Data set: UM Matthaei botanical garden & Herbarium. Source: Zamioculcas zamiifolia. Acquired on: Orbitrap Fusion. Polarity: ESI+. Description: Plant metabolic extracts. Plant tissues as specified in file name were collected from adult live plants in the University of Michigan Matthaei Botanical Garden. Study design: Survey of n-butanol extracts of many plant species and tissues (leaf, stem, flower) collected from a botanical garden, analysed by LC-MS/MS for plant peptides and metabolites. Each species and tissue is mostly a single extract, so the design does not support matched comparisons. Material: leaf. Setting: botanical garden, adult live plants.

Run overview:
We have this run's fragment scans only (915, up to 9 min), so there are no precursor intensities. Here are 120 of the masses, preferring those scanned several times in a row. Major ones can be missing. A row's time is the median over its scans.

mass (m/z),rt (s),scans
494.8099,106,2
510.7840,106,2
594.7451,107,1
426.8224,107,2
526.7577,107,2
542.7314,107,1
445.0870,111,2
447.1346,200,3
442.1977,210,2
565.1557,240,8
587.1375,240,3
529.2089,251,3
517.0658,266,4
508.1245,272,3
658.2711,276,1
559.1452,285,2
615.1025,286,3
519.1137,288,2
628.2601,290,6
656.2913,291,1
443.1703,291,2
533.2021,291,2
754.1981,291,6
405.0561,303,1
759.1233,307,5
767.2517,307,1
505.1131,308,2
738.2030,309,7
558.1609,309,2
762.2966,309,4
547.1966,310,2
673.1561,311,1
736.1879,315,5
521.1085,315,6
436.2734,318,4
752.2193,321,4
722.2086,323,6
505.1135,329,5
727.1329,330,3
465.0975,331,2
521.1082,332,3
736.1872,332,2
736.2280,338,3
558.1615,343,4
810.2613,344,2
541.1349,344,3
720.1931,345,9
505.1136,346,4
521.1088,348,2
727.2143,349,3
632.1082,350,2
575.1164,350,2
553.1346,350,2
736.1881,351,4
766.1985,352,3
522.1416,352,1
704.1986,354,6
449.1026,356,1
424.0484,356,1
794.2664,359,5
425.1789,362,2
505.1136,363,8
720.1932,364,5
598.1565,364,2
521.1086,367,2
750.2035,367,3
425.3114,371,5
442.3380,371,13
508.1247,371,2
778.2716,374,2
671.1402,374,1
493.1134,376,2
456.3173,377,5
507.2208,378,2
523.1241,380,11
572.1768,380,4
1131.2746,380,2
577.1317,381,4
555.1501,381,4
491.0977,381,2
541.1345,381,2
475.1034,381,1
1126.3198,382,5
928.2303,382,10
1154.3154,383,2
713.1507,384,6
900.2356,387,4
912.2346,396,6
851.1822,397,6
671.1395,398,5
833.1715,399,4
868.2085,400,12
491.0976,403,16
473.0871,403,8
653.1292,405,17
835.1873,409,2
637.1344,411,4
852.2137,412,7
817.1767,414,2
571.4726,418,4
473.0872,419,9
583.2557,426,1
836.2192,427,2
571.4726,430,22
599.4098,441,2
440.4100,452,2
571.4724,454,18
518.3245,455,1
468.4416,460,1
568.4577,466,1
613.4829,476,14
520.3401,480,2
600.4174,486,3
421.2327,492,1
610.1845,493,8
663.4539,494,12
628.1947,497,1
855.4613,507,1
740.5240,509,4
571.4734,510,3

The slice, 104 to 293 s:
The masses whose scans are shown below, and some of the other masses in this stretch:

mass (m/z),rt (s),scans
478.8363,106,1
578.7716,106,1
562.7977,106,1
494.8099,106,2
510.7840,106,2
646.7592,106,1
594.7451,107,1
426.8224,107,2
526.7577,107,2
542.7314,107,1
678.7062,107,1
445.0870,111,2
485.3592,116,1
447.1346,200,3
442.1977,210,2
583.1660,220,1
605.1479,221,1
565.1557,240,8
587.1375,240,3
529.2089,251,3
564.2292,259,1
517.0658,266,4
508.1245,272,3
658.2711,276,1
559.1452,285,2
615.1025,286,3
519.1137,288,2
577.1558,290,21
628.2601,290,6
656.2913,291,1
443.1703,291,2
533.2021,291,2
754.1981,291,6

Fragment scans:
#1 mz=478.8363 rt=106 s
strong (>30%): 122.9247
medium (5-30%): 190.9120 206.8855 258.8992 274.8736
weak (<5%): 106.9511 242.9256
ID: Reads as inorganic or metal-containing ion. (p = 0.80)

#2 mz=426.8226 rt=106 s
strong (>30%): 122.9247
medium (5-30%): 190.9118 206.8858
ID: Reads as inorganic or metal-containing ion. (p = 0.80)

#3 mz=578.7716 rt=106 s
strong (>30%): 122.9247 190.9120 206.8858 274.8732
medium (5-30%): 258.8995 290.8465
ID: Reads as inorganic or metal-containing ion. (p = 0.80)

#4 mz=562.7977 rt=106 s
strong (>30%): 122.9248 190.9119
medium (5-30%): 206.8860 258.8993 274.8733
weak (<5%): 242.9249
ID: Reads as inorganic or metal-containing ion. (p = 0.80)

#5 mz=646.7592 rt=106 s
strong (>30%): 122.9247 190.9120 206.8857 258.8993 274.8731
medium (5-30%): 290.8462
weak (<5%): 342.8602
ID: Reads as inorganic or metal-containing ion. (p = 0.80)

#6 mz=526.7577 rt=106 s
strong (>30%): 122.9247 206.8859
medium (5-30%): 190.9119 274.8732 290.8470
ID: Reads as inorganic or metal-containing ion. (p = 0.80)

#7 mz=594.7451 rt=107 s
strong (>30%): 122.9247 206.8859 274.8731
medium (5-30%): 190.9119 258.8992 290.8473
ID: Reads as inorganic or metal-containing ion. (p = 0.80)

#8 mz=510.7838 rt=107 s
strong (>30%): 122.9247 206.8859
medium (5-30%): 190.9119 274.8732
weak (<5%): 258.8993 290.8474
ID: Reads as inorganic or metal-containing ion. (p = 0.80)

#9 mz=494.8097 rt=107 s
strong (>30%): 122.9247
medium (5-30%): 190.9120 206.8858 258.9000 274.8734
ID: Reads as inorganic or metal-containing ion. (p = 0.80)

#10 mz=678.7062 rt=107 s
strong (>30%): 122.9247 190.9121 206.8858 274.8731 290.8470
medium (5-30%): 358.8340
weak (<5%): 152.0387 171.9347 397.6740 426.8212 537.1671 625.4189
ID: Reads as inorganic or metal-containing ion. (p = 0.80)

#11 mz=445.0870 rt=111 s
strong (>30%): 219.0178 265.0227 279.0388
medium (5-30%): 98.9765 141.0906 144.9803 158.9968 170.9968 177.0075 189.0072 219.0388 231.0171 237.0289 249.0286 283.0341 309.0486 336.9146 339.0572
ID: Precursor loses C6H10O5 to 283.0341, C6H12O6 to 265.0227.

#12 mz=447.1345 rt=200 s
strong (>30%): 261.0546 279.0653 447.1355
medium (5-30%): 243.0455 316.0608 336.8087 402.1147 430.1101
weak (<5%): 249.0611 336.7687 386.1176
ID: Tentative formulas, best first: C25H20FN2O5+ 0.32; C23H24N2NaO4S+ 0.30; C19H28ClN2O6S+ 0.11. Precursor loses CH3NO to 402.1147.

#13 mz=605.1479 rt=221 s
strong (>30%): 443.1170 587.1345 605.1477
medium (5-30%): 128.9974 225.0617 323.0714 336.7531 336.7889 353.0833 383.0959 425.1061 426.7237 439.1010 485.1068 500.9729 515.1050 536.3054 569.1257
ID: Ion formula probably C26H30NaO15+. (p = 0.83).
Fragment ions:
  225.0617 = C7H13O8+
  353.0833 = C14H18NaO9+
  515.1050 = C21H23O15+ (loss of C5H7Na)
  605.1477 = C26H30NaO15+ precursor

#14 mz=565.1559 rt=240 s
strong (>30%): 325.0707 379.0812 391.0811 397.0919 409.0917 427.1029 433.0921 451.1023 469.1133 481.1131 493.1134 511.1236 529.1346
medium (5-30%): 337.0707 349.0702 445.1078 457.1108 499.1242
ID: The ion is C26H29O14+. (p = 1.00). Likely class: Flavonoids.
Fragment ions:
  325.0707 = C18H13O6+
  337.0707 = C19H13O6+
  397.0919 = C21H17O8+
  427.1029 = C22H19O9+
  433.0921 = C24H17O8+
  451.1023 = C24H19O9+
  469.1133 = C24H21O10+
  481.1131 = C25H21O10+
  493.1134 = C26H21O10+
  499.1242 = C25H23O11+
  511.1236 = C26H23O11+ (loss of 3 H2O)
  529.1346 = C26H25O12+ (loss of 2 H2O)

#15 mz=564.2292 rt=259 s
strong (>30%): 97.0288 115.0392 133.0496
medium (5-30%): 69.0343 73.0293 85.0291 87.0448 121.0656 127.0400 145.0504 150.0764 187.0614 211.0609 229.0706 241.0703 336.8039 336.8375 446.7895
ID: Ion formula probably C24H38NO14+. (p = 0.80).
Fragment ions:
  69.0343 = C4H5O+
  73.0293 = C3H5O2+
  85.0291 = C4H5O2+
  87.0448 = C4H7O2+
  97.0288 = C5H5O2+
  115.0392 = C5H7O3+
  121.0656 = C8H9O+
  127.0400 = C6H7O3+
  133.0496 = C5H9O4+
  145.0504 = C6H9O4+
  150.0764 = C5H12NO4+
  211.0609 = C10H11O5+
  229.0706 = C10H13O6+
  241.0703 = C11H13O6+

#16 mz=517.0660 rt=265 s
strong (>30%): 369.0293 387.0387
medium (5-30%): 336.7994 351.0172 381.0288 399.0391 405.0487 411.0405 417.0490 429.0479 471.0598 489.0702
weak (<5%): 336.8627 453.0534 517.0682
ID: Tentative formulas, best first: C21H17N4O10S+ 0.14. Precursor loses CO to 489.0702.

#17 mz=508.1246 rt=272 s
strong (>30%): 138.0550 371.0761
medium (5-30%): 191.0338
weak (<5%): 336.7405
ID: Tentative formulas, best first: C26H22NO10+ 0.46.

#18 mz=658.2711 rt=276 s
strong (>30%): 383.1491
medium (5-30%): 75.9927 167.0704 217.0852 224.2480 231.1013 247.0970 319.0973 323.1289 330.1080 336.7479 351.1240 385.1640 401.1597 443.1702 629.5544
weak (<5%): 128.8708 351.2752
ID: Ion C30H44NO15+, likely [M+NH4]+ of C30H40O15; structure open. Much of the strong signal is not assigned to this ion.

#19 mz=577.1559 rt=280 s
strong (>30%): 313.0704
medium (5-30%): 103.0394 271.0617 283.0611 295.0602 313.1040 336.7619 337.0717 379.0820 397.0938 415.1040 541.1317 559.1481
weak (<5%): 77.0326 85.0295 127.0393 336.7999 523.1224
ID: The ion is C27H29O14+. (p = 1.00). Likely class: Flavonoids.
Fragment ions:
  103.0394 = C4H7O3+
  271.0617 = C15H11O5+
  283.0611 = C16H11O5+
  295.0602 = C17H11O5+
  313.0704 = C17H13O6+
  337.0717 = C19H13O6+
  379.0820 = C21H15O7+
  397.0938 = C21H17O8+
  415.1040 = C21H19O9+
  523.1224 = C27H23O11+ (loss of 3 H2O)
  559.1481 = C27H27O13+ (loss of H2O)

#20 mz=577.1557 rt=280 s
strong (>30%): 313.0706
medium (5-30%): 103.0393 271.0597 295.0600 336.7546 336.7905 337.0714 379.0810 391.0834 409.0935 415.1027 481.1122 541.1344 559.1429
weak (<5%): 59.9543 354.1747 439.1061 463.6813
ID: The ion is C27H29O14+. (p = 1.00).
Fragment ions:
  103.0393 = C4H7O3+
  271.0597 = C15H11O5+
  295.0600 = C17H11O5+
  313.0706 = C17H13O6+
  337.0714 = C19H13O6+
  379.0810 = C21H15O7+
  409.0935 = C22H17O8+
  415.1027 = C21H19O9+
  481.1122 = C25H21O10+
  541.1344 = C27H25O12+ (loss of 2 H2O)
  559.1429 = C27H27O13+ (loss of H2O)

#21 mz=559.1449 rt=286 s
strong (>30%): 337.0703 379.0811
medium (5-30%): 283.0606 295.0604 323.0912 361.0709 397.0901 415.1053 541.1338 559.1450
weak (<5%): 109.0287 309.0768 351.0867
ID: The ion is C27H27O13+. (p = 0.99).
Fragment ions:
  283.0606 = C16H11O5+
  295.0604 = C17H11O5+
  323.0912 = C19H15O5+
  337.0703 = C19H13O6+
  361.0709 = C21H13O6+
  379.0811 = C21H15O7+
  397.0901 = C21H17O8+
  541.1338 = C27H25O12+ (loss of H2O)
  559.1450 = C27H27O13+ precursor

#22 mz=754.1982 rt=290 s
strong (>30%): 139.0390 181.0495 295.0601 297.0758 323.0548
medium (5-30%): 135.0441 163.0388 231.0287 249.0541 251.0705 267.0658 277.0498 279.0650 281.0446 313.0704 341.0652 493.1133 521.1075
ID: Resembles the [M+NH4]+ spectrum of Salvianolic acid B (O=C(C=Cc1ccc(O)c2c1C(C(=O)OC(Cc1ccc(O)c(O)c1)C(=O)O)C(c1ccc(O)c(O)c1)O2)OC(Cc1ccc(O)c(O)c1)C(=O)O, m/z 736.1872); the precursor differs by +H2O. (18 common, 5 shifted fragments) Ion formula C36H36NO17+. The scaffold is a hypothesis.
Fragment ions:
  135.0441 = C8H7O2+
  139.0390 = C7H7O3+
  163.0388 = C9H7O3+
  181.0495 = C9H9O4+
  231.0287 = C12H7O5+
  249.0541 = C16H9O3+
  251.0705 = C16H11O3+
  267.0658 = C16H11O4+
  277.0498 = C17H9O4+
  279.0650 = C17H11O4+
  281.0446 = C16H9O5+
  295.0601 = C17H11O5+
  297.0758 = C17H13O5+
  313.0704 = C17H13O6+
  323.0548 = C18H11O6+
  341.0652 = C18H13O7+
  493.1133 = C26H21O10+
  521.1075 = C27H21O11+

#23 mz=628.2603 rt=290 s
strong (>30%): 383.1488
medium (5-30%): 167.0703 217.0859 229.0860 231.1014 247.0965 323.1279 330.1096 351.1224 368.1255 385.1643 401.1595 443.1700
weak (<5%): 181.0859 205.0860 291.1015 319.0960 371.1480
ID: Ion formula probably C29H42NO14+. This scan alone may not settle the call. Much of the strong signal is not assigned to this ion.

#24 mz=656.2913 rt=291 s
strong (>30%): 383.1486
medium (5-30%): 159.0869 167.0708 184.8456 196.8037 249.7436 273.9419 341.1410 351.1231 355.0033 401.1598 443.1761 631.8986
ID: The ion is C31H46NO14+. This scan alone may not settle the call. Much of the strong signal is not assigned to this ion.

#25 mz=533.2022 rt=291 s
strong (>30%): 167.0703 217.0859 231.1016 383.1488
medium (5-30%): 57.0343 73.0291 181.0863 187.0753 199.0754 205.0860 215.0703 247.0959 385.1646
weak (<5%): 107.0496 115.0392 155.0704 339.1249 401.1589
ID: The ion is C27H33O11+. (p = 0.99).
Fragment ions:
  57.0343 = C3H5O+
  73.0291 = C3H5O2+
  107.0496 = C7H7O+
  115.0392 = C5H7O3+
  167.0703 = C9H11O3+
  181.0863 = C10H13O3+
  187.0753 = C12H11O2+
  199.0754 = C13H11O2+
  205.0860 = C12H13O3+
  215.0703 = C13H11O3+
  217.0859 = C13H13O3+
  231.1016 = C14H15O3+
  247.0959 = C14H15O4+
  383.1488 = C22H23O6+
  385.1646 = C22H25O6+

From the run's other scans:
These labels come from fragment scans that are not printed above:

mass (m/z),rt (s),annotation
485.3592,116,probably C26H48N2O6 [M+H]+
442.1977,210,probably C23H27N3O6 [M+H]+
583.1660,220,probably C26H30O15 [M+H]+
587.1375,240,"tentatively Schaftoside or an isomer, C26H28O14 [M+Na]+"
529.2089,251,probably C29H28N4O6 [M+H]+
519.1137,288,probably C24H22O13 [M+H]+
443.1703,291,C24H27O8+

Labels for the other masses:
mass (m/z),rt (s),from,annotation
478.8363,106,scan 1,probably an inorganic or metal-containing ion
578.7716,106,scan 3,probably an inorganic or metal-containing ion
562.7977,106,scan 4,probably an inorganic or metal-containing ion
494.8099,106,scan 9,probably an inorganic or metal-containing ion
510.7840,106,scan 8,probably an inorganic or metal-containing ion
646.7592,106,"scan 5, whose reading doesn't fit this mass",unassigned
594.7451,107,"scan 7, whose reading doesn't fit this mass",unassigned
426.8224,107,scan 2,probably an inorganic or metal-containing ion
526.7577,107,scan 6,probably an inorganic or metal-containing ion
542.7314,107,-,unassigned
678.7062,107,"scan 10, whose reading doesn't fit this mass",unassigned
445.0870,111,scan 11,unassigned
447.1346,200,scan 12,unassigned
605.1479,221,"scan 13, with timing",probably [M+Na]+ of the molecule that gives 583.1660 (C26H30O15)
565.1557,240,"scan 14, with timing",probably [M+H]+ of the molecule that gives 587.1375 (tentatively Schaftoside or an isomer)
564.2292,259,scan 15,tentatively C24H38NO14+
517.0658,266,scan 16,unassigned
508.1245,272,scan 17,unassigned
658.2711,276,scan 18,probably C30H40O15 [M+NH4]+ (the spectrum may be mixed)
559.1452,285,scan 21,C27H27O13+
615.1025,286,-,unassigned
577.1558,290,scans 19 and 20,C27H29O14+
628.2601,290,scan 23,tentatively C29H42NO14+ (the spectrum may be mixed)
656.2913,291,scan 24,probably C31H46NO14+ (the spectrum may be mixed)
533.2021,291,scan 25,C27H33O11+
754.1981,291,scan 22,C36H36NO17+

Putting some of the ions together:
- At 220 s, 2 masses probably come from one molecule, C26H30O15: 583.1660 [M+H]+ and 605.1479 [M+Na]+.
- At 240 s, 2 masses probably come from one molecule, tentatively Schaftoside or an isomer (C26H28O14): 587.1375 [M+Na]+ and 565.1557 [M+H]+.